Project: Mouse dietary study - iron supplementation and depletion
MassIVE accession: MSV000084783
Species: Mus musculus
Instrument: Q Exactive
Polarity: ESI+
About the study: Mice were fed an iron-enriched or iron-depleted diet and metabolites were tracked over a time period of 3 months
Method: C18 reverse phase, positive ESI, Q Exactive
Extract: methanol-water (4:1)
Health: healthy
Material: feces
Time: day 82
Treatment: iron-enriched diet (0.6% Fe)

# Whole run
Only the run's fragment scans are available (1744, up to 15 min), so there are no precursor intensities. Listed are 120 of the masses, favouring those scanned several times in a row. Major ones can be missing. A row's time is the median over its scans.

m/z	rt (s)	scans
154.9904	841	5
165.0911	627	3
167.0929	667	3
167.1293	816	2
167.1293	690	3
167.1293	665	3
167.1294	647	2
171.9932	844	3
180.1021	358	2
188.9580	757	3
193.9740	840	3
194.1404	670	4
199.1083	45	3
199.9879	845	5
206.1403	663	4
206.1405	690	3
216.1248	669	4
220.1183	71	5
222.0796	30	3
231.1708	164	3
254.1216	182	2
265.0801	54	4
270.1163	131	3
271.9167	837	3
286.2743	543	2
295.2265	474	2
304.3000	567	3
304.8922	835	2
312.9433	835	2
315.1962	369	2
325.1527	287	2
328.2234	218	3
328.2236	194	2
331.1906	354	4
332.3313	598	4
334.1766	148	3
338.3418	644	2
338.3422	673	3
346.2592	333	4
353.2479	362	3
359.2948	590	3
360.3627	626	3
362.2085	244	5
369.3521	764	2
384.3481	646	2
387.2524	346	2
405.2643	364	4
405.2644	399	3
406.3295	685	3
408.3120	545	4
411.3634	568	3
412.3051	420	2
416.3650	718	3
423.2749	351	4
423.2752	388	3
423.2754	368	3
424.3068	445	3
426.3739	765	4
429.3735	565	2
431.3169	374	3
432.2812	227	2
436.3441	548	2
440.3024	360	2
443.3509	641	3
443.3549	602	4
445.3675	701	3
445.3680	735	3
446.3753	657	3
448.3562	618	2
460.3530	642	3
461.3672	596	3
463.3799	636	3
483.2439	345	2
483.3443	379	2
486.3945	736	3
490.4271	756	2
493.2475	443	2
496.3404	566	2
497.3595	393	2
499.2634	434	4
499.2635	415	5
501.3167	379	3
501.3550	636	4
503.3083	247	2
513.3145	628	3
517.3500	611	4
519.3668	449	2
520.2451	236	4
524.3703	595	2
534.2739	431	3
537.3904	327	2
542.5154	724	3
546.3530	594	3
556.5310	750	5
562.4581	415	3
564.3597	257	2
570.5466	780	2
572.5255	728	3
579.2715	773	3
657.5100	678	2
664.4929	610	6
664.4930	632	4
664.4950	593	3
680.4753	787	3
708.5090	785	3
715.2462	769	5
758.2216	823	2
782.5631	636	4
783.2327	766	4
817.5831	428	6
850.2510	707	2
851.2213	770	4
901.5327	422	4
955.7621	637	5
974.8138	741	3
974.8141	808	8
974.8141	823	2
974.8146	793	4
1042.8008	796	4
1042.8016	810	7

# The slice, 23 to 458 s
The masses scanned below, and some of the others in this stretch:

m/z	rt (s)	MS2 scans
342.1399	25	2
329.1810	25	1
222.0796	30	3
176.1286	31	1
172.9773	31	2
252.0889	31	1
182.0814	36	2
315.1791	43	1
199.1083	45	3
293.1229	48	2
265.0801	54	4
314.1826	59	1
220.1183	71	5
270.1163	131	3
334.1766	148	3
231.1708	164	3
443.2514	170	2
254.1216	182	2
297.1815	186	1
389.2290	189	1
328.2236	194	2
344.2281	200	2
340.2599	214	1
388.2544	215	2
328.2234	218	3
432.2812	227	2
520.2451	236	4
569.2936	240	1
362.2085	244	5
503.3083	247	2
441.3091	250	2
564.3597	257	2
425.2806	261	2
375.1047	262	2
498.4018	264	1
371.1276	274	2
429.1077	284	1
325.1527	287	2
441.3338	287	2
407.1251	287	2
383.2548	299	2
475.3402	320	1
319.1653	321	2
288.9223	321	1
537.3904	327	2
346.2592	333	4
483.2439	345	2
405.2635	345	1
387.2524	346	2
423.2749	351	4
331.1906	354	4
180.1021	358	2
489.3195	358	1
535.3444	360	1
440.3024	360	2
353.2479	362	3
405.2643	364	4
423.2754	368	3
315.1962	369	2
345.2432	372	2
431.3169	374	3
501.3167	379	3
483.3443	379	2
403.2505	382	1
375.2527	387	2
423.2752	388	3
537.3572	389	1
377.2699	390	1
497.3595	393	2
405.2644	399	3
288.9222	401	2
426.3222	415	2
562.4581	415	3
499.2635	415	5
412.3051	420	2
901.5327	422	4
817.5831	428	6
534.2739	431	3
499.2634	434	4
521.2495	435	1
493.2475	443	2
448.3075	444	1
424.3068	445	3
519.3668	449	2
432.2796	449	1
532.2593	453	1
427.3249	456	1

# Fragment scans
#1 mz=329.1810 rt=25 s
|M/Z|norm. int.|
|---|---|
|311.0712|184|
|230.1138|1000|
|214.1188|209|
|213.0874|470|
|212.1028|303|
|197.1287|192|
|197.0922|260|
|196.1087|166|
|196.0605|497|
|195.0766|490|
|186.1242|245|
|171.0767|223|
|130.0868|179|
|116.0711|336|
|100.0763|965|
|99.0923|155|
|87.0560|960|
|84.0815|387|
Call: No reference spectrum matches. Candidate ion formulas, none certain: C14H25N4O5+, score 0.47. By mass alone: 171.0767 C7H11N2O3+, 130.0868 C6H12NO2+, 116.0711 C5H10NO2+, 100.0763 C5H10NO+, 99.0923 C5H11N2+, 87.0560 C3H7N2O+, 84.0815 C5H10N+. Often a marker: 84.0815 (lysine or pipecolate immonium); isomers are possible.

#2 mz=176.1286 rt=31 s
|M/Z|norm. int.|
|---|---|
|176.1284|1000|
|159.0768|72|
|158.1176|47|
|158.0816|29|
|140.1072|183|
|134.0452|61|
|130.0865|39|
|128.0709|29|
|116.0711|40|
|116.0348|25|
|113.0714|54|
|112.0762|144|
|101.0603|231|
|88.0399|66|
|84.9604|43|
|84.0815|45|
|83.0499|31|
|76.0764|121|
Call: C8H18NO3+; most likely C8H17NO3 as [M+H]+. No structure assigned. Confidence 0.94.
Possible structures for C8H17NO3 [M+H]+ (probability): 5-(3-hydroxypropylamino)pentanoic acid, O=C(O)CCCCNCCCO: 15%; other: 85%
Peak assignments: 176.1284 = C8H18NO3+ (precursor); 158.1176 = C8H16NO2+ (H2O lost); 140.1072 = C8H14NO+ (2 H2O lost); 130.0865 = C6H12NO2+ (C2H6O lost); 128.0709 = C6H10NO2+; 116.0711 = C5H10NO2+ (C3H8O lost); 112.0762 = C6H10NO+; 101.0603 = C5H9O2+ (C3H9NO lost); 88.0399 = C3H6NO2+ (C5H12O lost); 84.0815 = C5H10N+ (C3H8O3 lost); 83.0499 = C5H7O+; 76.0764 = C3H10NO+

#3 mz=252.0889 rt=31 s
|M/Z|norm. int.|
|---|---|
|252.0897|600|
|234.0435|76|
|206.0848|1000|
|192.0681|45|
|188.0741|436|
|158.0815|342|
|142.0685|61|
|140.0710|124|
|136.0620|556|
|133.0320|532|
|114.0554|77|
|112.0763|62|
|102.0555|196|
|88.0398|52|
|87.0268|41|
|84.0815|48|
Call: C9H18NO5S+; most likely C9H17NO5S as [M+H]+. No structure assigned. Confidence 0.98.
Possible structures for C9H17NO5S [M+H]+ (probability): CSCCC(NC(C(=O)O)C(C)O)C(=O)O (in silico): 15%; CSCCC(NC(CCO)C(=O)O)C(=O)O (in silico): 6%; other: 79%
Peak assignments: 252.0897 = C9H18NO5S+ (precursor); 206.0848 = C8H16NO3S+ (CH2O2 lost); 188.0741 = C8H14NO2S+ (CH2O2 + H2O lost); 158.0815 = C7H12NO3+ (C2H6O2S lost); 142.0685 = C7H12NS+; 140.0710 = C7H10NO2+; 133.0320 = C5H9O2S+; 114.0554 = C5H8NO2+; 112.0763 = C6H10NO+; 102.0555 = C4H8NO2+; 88.0398 = C3H6NO2+; 87.0268 = C4H7S+; 84.0815 = C5H10N+

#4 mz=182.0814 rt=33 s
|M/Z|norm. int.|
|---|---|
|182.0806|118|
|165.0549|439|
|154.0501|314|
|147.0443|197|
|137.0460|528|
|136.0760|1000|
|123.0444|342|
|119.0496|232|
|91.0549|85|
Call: [M+H]+ of C9H11NO3, probably Tyrosine, NC(Cc1ccc(O)cc1)C(=O)O. Confidence 0.89.
Possible structures for C9H11NO3 [M+H]+ (probability): Tyrosine, NC(Cc1ccc(O)cc1)C(=O)O: 89%; other: 11%
Peak assignments: 182.0806 = C9H12NO3+ (precursor); 165.0549 = C9H9O3+ (NH3 lost); 154.0501 = C7H8NO3+ (C2H4 lost); 147.0443 = C9H7O2+ (H2O + NH3 lost); 136.0760 = C8H10NO+ tyrosine immonium; 123.0444 = C7H7O2+ (C2H5NO lost); 119.0496 = C8H7O+ (CH5NO2 lost); 91.0549 = C7H7+ benzyl/tropylium

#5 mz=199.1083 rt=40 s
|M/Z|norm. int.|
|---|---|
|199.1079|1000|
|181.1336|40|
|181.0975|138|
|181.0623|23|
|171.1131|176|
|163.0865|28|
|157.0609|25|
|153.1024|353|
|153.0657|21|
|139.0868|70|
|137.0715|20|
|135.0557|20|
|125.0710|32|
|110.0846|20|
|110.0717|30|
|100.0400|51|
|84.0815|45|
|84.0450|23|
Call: The ion is C9H15N2O3+. Confidence 0.99.
Peak assignments: 199.1079 = C9H15N2O3+ (precursor); 181.0975 = C9H13N2O2+ (H2O lost); 171.1131 = C8H15N2O2+ (CO lost); 163.0865 = C9H11N2O+ (2 H2O lost); 157.0609 = C6H9N2O3+ (C3H6 lost); 153.1024 = C8H13N2O+ (CH2O2 lost); 153.0657 = C7H9N2O2+ (C2H6O lost); 139.0868 = C7H11N2O+ (C2H4O2 lost); 137.0715 = C7H9N2O+ (C2H6O2 lost); 135.0557 = C7H7N2O+; 125.0710 = C6H9N2O+ (C3H6O2 lost); 100.0400 = C4H6NO2+ (C5H9NO lost); 84.0815 = C5H10N+; 84.0450 = C4H6NO+

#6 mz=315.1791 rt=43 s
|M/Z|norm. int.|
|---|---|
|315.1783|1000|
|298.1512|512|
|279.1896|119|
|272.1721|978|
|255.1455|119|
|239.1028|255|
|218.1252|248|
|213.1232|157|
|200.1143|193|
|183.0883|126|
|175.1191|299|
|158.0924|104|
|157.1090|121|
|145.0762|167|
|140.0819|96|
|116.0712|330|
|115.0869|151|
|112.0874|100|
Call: C12H23N6O4+; most likely C12H22N6O4 as [M+H]+. No structure assigned. Confidence 0.99.
Peak assignments: 315.1783 = C12H23N6O4+ (precursor); 298.1512 = C12H20N5O4+ (NH3 lost); 272.1721 = C11H22N5O3+ (HNCO lost); 255.1455 = C11H19N4O3+ (CH4N2O lost); 218.1252 = C7H16N5O3+ (C5H7NO lost); 213.1232 = C10H17N2O3+; 200.1143 = C7H14N5O2+; 183.0883 = C7H11N4O2+; 175.1191 = C6H15N4O2+; 158.0924 = C6H12N3O2+; 157.1090 = C6H13N4O+; 145.0762 = C9H9N2+; 140.0819 = C6H10N3O+; 116.0712 = C5H10NO2+; 115.0869 = C5H11N2O+; 112.0874 = C5H10N3+

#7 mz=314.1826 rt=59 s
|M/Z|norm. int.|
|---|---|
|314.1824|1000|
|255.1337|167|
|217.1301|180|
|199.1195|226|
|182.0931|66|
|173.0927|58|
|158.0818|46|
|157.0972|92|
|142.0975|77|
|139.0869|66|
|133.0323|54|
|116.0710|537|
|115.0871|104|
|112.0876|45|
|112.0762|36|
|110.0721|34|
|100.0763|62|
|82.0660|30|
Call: C13H24N5O4+; most likely C13H23N5O4 as [M+H]+. No structure assigned. Confidence 0.98.
Possible structures for C13H23N5O4 [M+H]+ (probability): NC(N)=NCCCCC(=O)NCC(=O)N1CCCC1C(=O)O (in silico): 20%; other: 80%
Peak assignments: 314.1824 = C13H24N5O4+ (precursor); 217.1301 = C8H17N4O3+ (C5H7NO lost); 199.1195 = C8H15N4O2+; 182.0931 = C8H12N3O2+; 173.0927 = C7H13N2O3+; 158.0818 = C7H12NO3+; 157.0972 = C7H13N2O2+; 142.0975 = C6H12N3O+; 139.0869 = C7H11N2O+; 116.0710 = C5H10NO2+; 115.0871 = C5H11N2O+; 112.0876 = C5H10N3+; 112.0762 = C6H10NO+; 110.0721 = C5H8N3+; 100.0763 = C5H10NO+; 82.0660 = C5H8N+

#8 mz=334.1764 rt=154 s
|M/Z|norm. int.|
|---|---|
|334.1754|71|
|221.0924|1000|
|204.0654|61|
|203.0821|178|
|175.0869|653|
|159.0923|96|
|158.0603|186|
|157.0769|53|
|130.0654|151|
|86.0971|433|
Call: C17H24N3O4+; most likely C17H23N3O4 as [M+H]+. No structure assigned. Confidence 0.97.
Possible structures for C17H23N3O4 [M+H]+ (probability): CC(C)CC(N)C(=O)NC(CC1C(=O)Nc2ccccc21)C(=O)O (in silico): 11%; other: 89%
Peak assignments: 334.1754 = C17H24N3O4+ (precursor); 221.0924 = C11H13N2O3+; 204.0654 = C11H10NO3+; 203.0821 = C11H11N2O2+; 175.0869 = C10H11N2O+; 159.0923 = C10H11N2+; 158.0603 = C10H8NO+; 157.0769 = C10H9N2+; 130.0654 = C9H8N+; 86.0971 = C5H12N+

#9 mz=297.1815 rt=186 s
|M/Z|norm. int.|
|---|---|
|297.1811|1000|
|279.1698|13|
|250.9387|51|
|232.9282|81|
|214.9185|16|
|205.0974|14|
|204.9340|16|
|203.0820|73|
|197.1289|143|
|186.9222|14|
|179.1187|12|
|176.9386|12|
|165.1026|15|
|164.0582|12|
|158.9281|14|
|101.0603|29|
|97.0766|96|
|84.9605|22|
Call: The ion is C15H25N2O4+. This ion alone may not settle the call. Confidence 0.92.
Peak assignments: 297.1811 = C15H25N2O4+ (precursor); 197.1289 = C10H17N2O2+; 179.1187 = C10H15N2O+; 165.1026 = C9H13N2O+; 101.0603 = C5H9O2+; 97.0766 = C5H9N2+

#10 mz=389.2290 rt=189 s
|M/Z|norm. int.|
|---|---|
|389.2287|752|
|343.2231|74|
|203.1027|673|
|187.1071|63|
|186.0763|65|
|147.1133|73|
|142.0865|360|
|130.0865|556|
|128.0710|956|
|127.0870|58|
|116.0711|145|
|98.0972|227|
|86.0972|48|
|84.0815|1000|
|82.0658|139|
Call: C18H33N2O7+; most likely C18H32N2O7 as [M+H]+. No structure assigned. Confidence 0.95.
Peak assignments: 389.2287 = C18H33N2O7+ (precursor); 343.2231 = C17H31N2O5+ (CH2O2 lost); 203.1027 = C8H15N2O4+; 186.0763 = C8H12NO4+; 147.1133 = C6H15N2O2+; 142.0865 = C7H12NO2+; 130.0865 = C6H12NO2+; 128.0710 = C6H10NO2+; 127.0870 = C6H11N2O+; 116.0711 = C5H10NO2+; 98.0972 = C6H12N+; 86.0972 = C5H12N+; 84.0815 = C5H10N+; 82.0658 = C5H8N+

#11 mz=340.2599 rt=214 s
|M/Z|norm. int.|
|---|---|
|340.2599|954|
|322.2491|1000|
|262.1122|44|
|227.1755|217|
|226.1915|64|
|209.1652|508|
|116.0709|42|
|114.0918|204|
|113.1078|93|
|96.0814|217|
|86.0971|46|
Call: [M+H]+ of C18H33N3O3, probably O=C1CCCCCNC(=O)CCCCCNC(=O)CCCCCN1. Confidence 0.74.
Possible structures for C18H33N3O3 [M+H]+ (probability): O=C1CCCCCNC(=O)CCCCCNC(=O)CCCCCN1: 74%; other: 26%
Peak assignments: 340.2599 = C18H34N3O3+ (precursor); 322.2491 = C18H32N3O2+ (H2O lost); 227.1755 = C12H23N2O2+; 226.1915 = C12H24N3O+; 209.1652 = C12H21N2O+; 116.0709 = C5H10NO2+; 114.0918 = C6H12NO+; 113.1078 = C6H13N2+; 96.0814 = C6H10N+; 86.0971 = C5H12N+

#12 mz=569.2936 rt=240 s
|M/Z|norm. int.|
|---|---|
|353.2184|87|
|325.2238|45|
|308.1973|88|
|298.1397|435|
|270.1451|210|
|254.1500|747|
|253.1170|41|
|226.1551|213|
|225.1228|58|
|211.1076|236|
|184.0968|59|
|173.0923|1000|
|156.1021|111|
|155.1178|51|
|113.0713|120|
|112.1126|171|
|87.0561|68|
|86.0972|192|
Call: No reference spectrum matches. No confident formula. By mass alone: 173.0923 C7H13N2O3+, 156.1021 C8H14NO2+, 113.0713 C5H9N2O+, 112.1126 C7H14N+, 87.0561 C3H7N2O+, 86.0972 C5H12N+. Often a marker: 86.0972 (leucine or isoleucine immonium); isomers are possible.

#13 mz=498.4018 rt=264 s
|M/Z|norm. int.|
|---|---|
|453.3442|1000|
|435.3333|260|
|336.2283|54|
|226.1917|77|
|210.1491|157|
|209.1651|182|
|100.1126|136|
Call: Best ion formula, uncertain: C25H56NO8+. The call may need more than this one scan. Confidence 0.50.
Possible structures for C25H52O8 [M+NH4]+ (probability): CCCCCCCCCCCOCCOCCOCCOCCOCCOCCOCCO: 29%; other: 71%
Peak assignments: 453.3442 = C23H49O8+ (C2H7N lost); 435.3333 = C23H47O7+; 210.1491 = C12H20NO2+

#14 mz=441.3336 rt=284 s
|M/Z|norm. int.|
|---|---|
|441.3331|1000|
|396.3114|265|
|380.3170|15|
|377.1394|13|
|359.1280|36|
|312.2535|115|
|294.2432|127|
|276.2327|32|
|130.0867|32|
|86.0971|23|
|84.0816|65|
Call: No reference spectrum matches. Candidate ion formulas, none certain: C24H45N2O5+, score 0.87. If C24H45N2O5+: peaks explained: 396.3114 C23H42NO4+, 380.3170 C23H42NO3+, 312.2535 C18H34NO3+, 294.2432 C18H32NO2+, 276.2327 C18H30NO+, 130.0867 C6H12NO2+, 86.0971 C5H12N+, 84.0816 C5H10N+.

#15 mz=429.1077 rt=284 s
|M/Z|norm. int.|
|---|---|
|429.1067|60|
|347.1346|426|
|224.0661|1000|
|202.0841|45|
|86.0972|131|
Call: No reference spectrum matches. Candidate ion formulas, none certain: C16H21N4O8S+, score 0.40. By mass alone: 86.0972 C5H12N+.

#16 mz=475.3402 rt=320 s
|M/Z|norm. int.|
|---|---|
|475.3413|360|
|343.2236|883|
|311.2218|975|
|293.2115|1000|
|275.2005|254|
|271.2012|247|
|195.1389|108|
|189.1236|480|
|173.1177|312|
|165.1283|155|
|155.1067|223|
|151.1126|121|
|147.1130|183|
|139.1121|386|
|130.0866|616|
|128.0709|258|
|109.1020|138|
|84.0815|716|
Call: Best ion formula, uncertain: C24H47N2O7+. Confidence 0.59.
Peak assignments: 475.3413 = C24H47N2O7+ (precursor); 343.2236 = C17H31N2O5+; 311.2218 = C18H31O4+; 195.1389 = C12H19O2+; 189.1236 = C8H17N2O3+; 173.1177 = C9H17O3+; 165.1283 = C11H17O+; 155.1067 = C9H15O2+; 151.1126 = C10H15O+; 147.1130 = C6H15N2O2+; 139.1121 = C9H15O+; 130.0866 = C6H12NO2+; 128.0709 = C6H10NO2+; 109.1020 = C8H13+; 84.0815 = C5H10N+

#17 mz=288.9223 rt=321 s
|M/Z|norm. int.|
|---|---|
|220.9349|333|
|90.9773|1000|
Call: Reads as inorganic or metal-containing ion. Confidence 0.65.

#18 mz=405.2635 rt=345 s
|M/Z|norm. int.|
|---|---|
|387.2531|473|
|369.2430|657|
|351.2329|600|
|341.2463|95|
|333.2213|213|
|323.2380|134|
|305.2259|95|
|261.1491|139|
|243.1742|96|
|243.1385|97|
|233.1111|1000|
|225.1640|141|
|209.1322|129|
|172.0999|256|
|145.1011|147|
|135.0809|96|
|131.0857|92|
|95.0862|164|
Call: C24H37O5+; most likely C24H36O5 as [M+H]+. No structure assigned. Confidence 0.81.
Possible structures for C24H36O5 [M+H]+ (probability): 12alpha-hydroxy-3,7-diketocholanic acid, CC(CCC(=O)O)C1CCC2C3C(=O)CC4CC(=O)CCC4(C)C3CC(O)C12C: 15%; 3alpha,12alpha-Dihydroxy-6-oxo-5beta-chol-7-en-24-oic Acid, CC(CCC(=O)O)C1CCC2C3=CC(=O)C4CC(O)CCC4(C)C3CC(O)C21C: 9%; 6,7-diketolithocholic acid, CC(CCC(=O)O)C1CCC2C3C(=O)C(=O)C4CC(O)CCC4(C)C3CCC12C: 4%; 3alpha-Hydroxy-1,7-dioxo-5beta-cholan-24-oic Acid, CC(CCC(=O)O)C1CCC2C3C(=O)CC4CC(O)CC(=O)C4(C)C3CCC12C: 4%; 2beta,3beta-Dihydroxy-6-oxo-5alpha-chol-7-en-24-oic acid, CC(CCC(=O)O)C1CCC2C3=CC(=O)C4CC(O)C(O)CC4(C)C3CCC21C: 3%; other: 65%
Peak assignments: 387.2531 = C24H35O4+ (H2O lost); 369.2430 = C24H33O3+ (2 H2O lost); 351.2329 = C24H31O2+ (3 H2O lost); 333.2213 = C24H29O+; 323.2380 = C23H31O+; 261.1491 = C16H21O3+; 243.1742 = C17H23O+; 243.1385 = C16H19O2+; 225.1640 = C17H21+; 209.1322 = C16H17+; 145.1011 = C11H13+; 135.0809 = C9H11O+; 131.0857 = C10H11+; 95.0862 = C7H11+

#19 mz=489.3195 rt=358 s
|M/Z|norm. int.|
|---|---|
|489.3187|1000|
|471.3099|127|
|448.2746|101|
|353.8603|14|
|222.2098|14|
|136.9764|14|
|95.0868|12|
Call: Best ion formula, uncertain: C27H46NaO6+.

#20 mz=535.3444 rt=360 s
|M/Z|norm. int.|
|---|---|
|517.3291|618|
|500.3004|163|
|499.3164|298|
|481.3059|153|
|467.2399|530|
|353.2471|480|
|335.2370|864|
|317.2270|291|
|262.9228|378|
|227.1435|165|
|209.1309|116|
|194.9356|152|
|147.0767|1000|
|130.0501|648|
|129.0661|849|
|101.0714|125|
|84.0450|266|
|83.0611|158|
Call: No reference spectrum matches. No confident formula. By mass alone: 147.0767 C5H11N2O3+, 130.0501 C5H8NO3+, 129.0661 C5H9N2O2+, 101.0714 C4H9N2O+, 84.0450 C4H6NO+, 83.0611 C4H7N2+. Often a marker: 84.0450 (glutamate or glutamine fragment); isomers are possible.

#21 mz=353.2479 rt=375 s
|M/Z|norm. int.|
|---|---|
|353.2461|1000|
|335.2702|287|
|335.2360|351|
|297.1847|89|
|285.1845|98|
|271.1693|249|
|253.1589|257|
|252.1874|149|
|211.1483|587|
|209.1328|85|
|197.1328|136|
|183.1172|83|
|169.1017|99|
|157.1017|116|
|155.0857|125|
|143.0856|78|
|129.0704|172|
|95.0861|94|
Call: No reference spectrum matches. No confident formula. By mass alone: 169.1017 C13H13+, 157.1017 C12H13+, 155.0857 C12H11+, 143.0856 C11H11+, 129.0704 C10H9+, 95.0861 C7H11+.

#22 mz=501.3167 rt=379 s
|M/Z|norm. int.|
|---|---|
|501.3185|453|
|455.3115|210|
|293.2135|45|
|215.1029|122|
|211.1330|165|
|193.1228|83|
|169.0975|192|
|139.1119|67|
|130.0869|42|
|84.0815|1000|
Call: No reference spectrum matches. Candidate ion formulas, none certain: C25H45N2O8+, score 0.77. If right, neutral C25H44N2O8, [M+H]+. If C25H45N2O8+: fragments: 455.3115 C24H43N2O6+, 215.1029 C9H15N2O4+, 211.1330 C12H19O3+, 193.1228 C12H17O2+, 169.0975 C8H13N2O2+, 139.1119 C9H15O+, 130.0869 C6H12NO2+, 84.0815 C5H10N+. Neutral losses: CH2O2 to 455.3115.

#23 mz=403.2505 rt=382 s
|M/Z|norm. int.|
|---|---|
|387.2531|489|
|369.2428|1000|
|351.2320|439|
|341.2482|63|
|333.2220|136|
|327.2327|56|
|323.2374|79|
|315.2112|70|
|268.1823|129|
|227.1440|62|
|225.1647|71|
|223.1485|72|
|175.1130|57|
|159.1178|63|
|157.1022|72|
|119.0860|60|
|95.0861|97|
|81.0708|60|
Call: The ion is C24H35O5+.

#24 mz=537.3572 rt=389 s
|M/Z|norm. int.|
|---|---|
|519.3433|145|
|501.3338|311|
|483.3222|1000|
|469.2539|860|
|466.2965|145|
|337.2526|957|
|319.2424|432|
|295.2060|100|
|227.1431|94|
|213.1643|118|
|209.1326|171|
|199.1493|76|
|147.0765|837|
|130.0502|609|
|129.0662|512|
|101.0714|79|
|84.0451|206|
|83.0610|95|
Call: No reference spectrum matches. No confident formula. By mass alone: 147.0765 C5H11N2O3+, 130.0502 C5H8NO3+, 129.0662 C5H9N2O2+, 101.0714 C4H9N2O+, 84.0451 C4H6NO+, 83.0610 C4H7N2+. Often a marker: 84.0451 (glutamate or glutamine fragment); isomers are possible.

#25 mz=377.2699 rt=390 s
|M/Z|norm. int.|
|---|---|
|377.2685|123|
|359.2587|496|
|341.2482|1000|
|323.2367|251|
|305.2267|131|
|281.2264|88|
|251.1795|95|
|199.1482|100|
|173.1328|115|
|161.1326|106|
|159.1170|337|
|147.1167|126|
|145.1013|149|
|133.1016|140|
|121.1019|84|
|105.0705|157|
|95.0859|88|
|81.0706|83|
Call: [M+H-H2O]+ of C23H38O5; best candidate, uncertain: Norcholic acid, CC(CC(=O)O)C1CCC2C3C(O)CC4CC(O)CCC4(C)C3CC(O)C12C. Confidence 0.57.
Possible structures (probability): Norcholic acid, CC(CC(=O)O)C1CCC2C3C(O)CC4CC(O)CCC4(C)C3CC(O)C12C as [M+H-H2O]+: 57%; Noravicholic acid, CC(CC(=O)O)C1C(O)CC2C3C(O)CC4CC(O)CCC4(C)C3CCC21C as [M+H-H2O]+: 6%; CC(CC(=O)O)C1CCC2C3C=CC4CC(O)CCC4(C)C3CC(O)C12C as [M+H]+: 5%; Norhyocholic acid, CC(CC(=O)O)C1CCC2C3C(O)C(O)C4CC(O)CCC4(C)C3CCC12C as [M+H-H2O]+: 3%; other: 29%
Peak assignments: 377.2685 = C23H37O4+ (precursor); 359.2587 = C23H35O3+ (H2O lost); 341.2482 = C23H33O2+ (2 H2O lost); 323.2367 = C23H31O+ (3 H2O lost); 305.2267 = C23H29+; 281.2264 = C21H29+; 199.1482 = C15H19+; 173.1328 = C13H17+; 161.1326 = C12H17+; 159.1170 = C12H15+; 147.1167 = C11H15+; 145.1013 = C11H13+; 133.1016 = C10H13+; 121.1019 = C9H13+; 105.0705 = C8H9+; 95.0859 = C7H11+; 81.0706 = C6H9+

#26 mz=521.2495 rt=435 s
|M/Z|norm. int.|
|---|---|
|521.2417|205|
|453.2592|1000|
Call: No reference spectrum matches. Candidate ion formulas, none certain: C26H37N2O9+, score 0.43.

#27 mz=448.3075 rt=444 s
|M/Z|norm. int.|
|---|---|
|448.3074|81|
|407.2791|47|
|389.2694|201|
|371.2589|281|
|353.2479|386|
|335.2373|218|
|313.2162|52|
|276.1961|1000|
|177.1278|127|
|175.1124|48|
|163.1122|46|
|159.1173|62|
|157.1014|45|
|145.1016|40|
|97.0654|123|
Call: The ion is C26H42NO5+. A better scan would help confirm this. Confidence 0.93.
Peak assignments: 448.3074 = C26H42NO5+ (precursor); 407.2791 = C24H39O5+ (C2H3N lost); 389.2694 = C24H37O4+ (C2H5NO lost); 371.2589 = C24H35O3+ (C2H7NO2 lost); 353.2479 = C24H33O2+; 335.2373 = C24H31O+; 313.2162 = C21H29O2+; 276.1961 = C17H26NO2+; 177.1278 = C12H17O+; 175.1124 = C12H15O+; 163.1122 = C11H15O+; 159.1173 = C12H15+; 157.1014 = C12H13+; 145.1016 = C11H13+; 97.0654 = C6H9O+

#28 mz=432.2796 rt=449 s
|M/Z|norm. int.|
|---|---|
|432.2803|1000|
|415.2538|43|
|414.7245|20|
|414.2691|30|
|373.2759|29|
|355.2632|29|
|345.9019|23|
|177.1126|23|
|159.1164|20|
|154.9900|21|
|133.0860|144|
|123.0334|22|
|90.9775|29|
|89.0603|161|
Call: [M+NH4]+ of C18H38O10, probably Nonaethylene glycol, OCCOCCOCCOCCOCCOCCOCCOCCOCCO. Confidence 0.83.
Possible structures for C18H38O10 [M+NH4]+ (probability): Nonaethylene glycol, OCCOCCOCCOCCOCCOCCOCCOCCOCCO: 83%; other: 17%
Peak assignments: 432.2803 = C18H42NO10+ (precursor); 415.2538 = C18H39O10+ (NH3 lost); 177.1126 = C8H17O4+ from *CCOCCOCCOCCO; 159.1164 = C12H15+; 133.0860 = C6H13O3+ from *CCOCCOCCO; 89.0603 = C4H9O2+ from *CCOCCO

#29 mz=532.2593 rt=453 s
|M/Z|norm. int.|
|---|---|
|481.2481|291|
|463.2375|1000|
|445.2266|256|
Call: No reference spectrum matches. No confident formula.

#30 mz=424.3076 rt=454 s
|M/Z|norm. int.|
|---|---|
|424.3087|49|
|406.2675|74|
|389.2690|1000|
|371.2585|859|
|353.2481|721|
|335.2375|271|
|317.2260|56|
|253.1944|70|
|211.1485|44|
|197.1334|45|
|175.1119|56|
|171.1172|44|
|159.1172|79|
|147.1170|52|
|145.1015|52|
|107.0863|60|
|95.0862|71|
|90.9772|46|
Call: Likely CC(CCC(=O)O)C1CCC2C3C(=O)C(O)C4CC(O)CCC4(C)C3CCC12C or a close isomer (C24H38O5, [M+NH4]+). Confidence 0.74. Class: Steroids and steroid derivatives.
Possible structures for C24H38O5 [M+NH4]+ (probability): CC(CCC(=O)O)C1CCC2C3C(=O)C(O)C4CC(O)CCC4(C)C3CCC12C: 14%; other: 86%
Peak assignments: 424.3087 = C24H42NO5+ (precursor); 389.2690 = C24H37O4+ (H2O + NH3 lost); 371.2585 = C24H35O3+ (2 H2O + NH3 lost); 353.2481 = C24H33O2+; 335.2375 = C24H31O+; 211.1485 = C16H19+; 197.1334 = C15H17+; 175.1119 = C12H15O+; 171.1172 = C13H15+; 159.1172 = C12H15+; 147.1170 = C11H15+; 145.1015 = C11H13+; 107.0863 = C8H11+; 95.0862 = C7H11+

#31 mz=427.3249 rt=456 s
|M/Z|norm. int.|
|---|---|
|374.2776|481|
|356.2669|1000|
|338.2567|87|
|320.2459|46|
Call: The ion is C24H44NO5+. The selected precursor is its M+1 isotope peak.

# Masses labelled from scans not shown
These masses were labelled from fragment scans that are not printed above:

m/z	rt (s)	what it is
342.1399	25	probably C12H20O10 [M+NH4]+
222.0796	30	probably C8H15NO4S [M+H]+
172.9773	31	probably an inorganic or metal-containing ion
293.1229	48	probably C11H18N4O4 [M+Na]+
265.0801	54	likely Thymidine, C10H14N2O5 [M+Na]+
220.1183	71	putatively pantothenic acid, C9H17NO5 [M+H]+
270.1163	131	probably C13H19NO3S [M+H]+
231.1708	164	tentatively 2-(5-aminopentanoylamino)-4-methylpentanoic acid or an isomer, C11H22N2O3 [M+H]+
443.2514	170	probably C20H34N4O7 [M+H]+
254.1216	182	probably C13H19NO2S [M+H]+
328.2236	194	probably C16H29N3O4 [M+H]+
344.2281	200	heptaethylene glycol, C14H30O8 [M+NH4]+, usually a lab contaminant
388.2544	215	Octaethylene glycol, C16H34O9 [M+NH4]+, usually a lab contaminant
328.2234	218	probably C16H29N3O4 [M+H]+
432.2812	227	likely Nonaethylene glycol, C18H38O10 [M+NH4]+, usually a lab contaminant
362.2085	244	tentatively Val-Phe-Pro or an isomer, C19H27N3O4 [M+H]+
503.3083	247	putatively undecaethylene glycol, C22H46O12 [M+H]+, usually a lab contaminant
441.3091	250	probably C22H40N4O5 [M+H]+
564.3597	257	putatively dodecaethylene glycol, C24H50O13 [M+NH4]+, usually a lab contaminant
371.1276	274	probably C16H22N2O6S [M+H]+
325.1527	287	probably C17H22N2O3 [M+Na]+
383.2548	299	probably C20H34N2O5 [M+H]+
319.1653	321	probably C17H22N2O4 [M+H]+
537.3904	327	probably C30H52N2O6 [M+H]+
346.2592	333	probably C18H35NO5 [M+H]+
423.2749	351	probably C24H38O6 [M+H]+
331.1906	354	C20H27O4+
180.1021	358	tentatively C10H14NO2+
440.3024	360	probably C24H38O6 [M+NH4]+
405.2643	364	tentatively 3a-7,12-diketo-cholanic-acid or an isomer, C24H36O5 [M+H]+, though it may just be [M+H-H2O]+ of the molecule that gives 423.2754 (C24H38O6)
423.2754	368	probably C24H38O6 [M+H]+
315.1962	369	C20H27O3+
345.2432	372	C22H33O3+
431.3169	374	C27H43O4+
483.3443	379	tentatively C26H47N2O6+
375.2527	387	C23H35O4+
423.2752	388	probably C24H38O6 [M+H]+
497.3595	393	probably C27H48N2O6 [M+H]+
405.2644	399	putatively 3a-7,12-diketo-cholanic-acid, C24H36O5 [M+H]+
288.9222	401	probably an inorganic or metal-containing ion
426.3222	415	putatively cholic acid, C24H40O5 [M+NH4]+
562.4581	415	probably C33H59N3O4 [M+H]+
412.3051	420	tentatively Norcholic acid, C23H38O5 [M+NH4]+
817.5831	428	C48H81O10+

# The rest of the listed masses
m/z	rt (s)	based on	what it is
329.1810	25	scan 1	not assigned
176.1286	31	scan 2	probably C8H17NO3 [M+H]+
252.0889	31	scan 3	probably C9H17NO5S [M+H]+
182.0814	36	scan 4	likely Tyrosine, C9H11NO3 [M+H]+
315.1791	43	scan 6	probably C12H22N6O4 [M+H]+
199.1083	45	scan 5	C9H15N2O3+
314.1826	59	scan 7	probably C13H23N5O4 [M+H]+
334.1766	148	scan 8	probably C17H23N3O4 [M+H]+
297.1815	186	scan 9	probably C15H25N2O4+
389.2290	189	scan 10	probably C18H32N2O7 [M+H]+
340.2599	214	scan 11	likely O=C1CCCCCNC(=O)CCCCCNC(=O)CCCCCN1, C18H33N3O3 [M+H]+, usually a lab contaminant
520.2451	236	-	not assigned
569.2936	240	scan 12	not assigned
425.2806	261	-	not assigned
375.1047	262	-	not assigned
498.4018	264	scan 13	tentatively C25H56NO8+
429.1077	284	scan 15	not assigned
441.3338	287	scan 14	not assigned
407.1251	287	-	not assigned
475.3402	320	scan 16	tentatively C24H47N2O7+
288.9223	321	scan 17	probably an inorganic or metal-containing ion
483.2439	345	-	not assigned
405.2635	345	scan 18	probably C24H36O5 [M+H]+
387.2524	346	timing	probably [M+H-H2O]+ of the molecule that gives 405.2635 (C24H36O5)
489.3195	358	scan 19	tentatively C27H46NaO6+
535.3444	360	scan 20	not assigned
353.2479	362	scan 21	not assigned
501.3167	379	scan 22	not assigned
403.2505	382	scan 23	probably C24H35O5+
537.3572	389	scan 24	not assigned
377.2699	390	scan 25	tentatively Norcholic acid, C23H38O5 [M+H-H2O]+
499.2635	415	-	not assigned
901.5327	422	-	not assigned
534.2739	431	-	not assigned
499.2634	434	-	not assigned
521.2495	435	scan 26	not assigned
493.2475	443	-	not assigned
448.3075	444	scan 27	probably C26H42NO5+
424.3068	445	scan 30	likely CC(CCC(=O)O)C1CCC2C3C(=O)C(O)C4CC(O)CCC4(C)C3CCC12C or an isomer, C24H38O5 [M+NH4]+
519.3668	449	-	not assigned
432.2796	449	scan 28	likely Nonaethylene glycol, C18H38O10 [M+NH4]+, usually a lab contaminant
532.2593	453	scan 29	not assigned
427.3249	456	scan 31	perhaps an isotope peak of C24H44NO5+

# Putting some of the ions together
- At 345 s, 2 masses probably come from one molecule, C24H36O5: 405.2635 [M+H]+ and 387.2524 [M+H-H2O]+.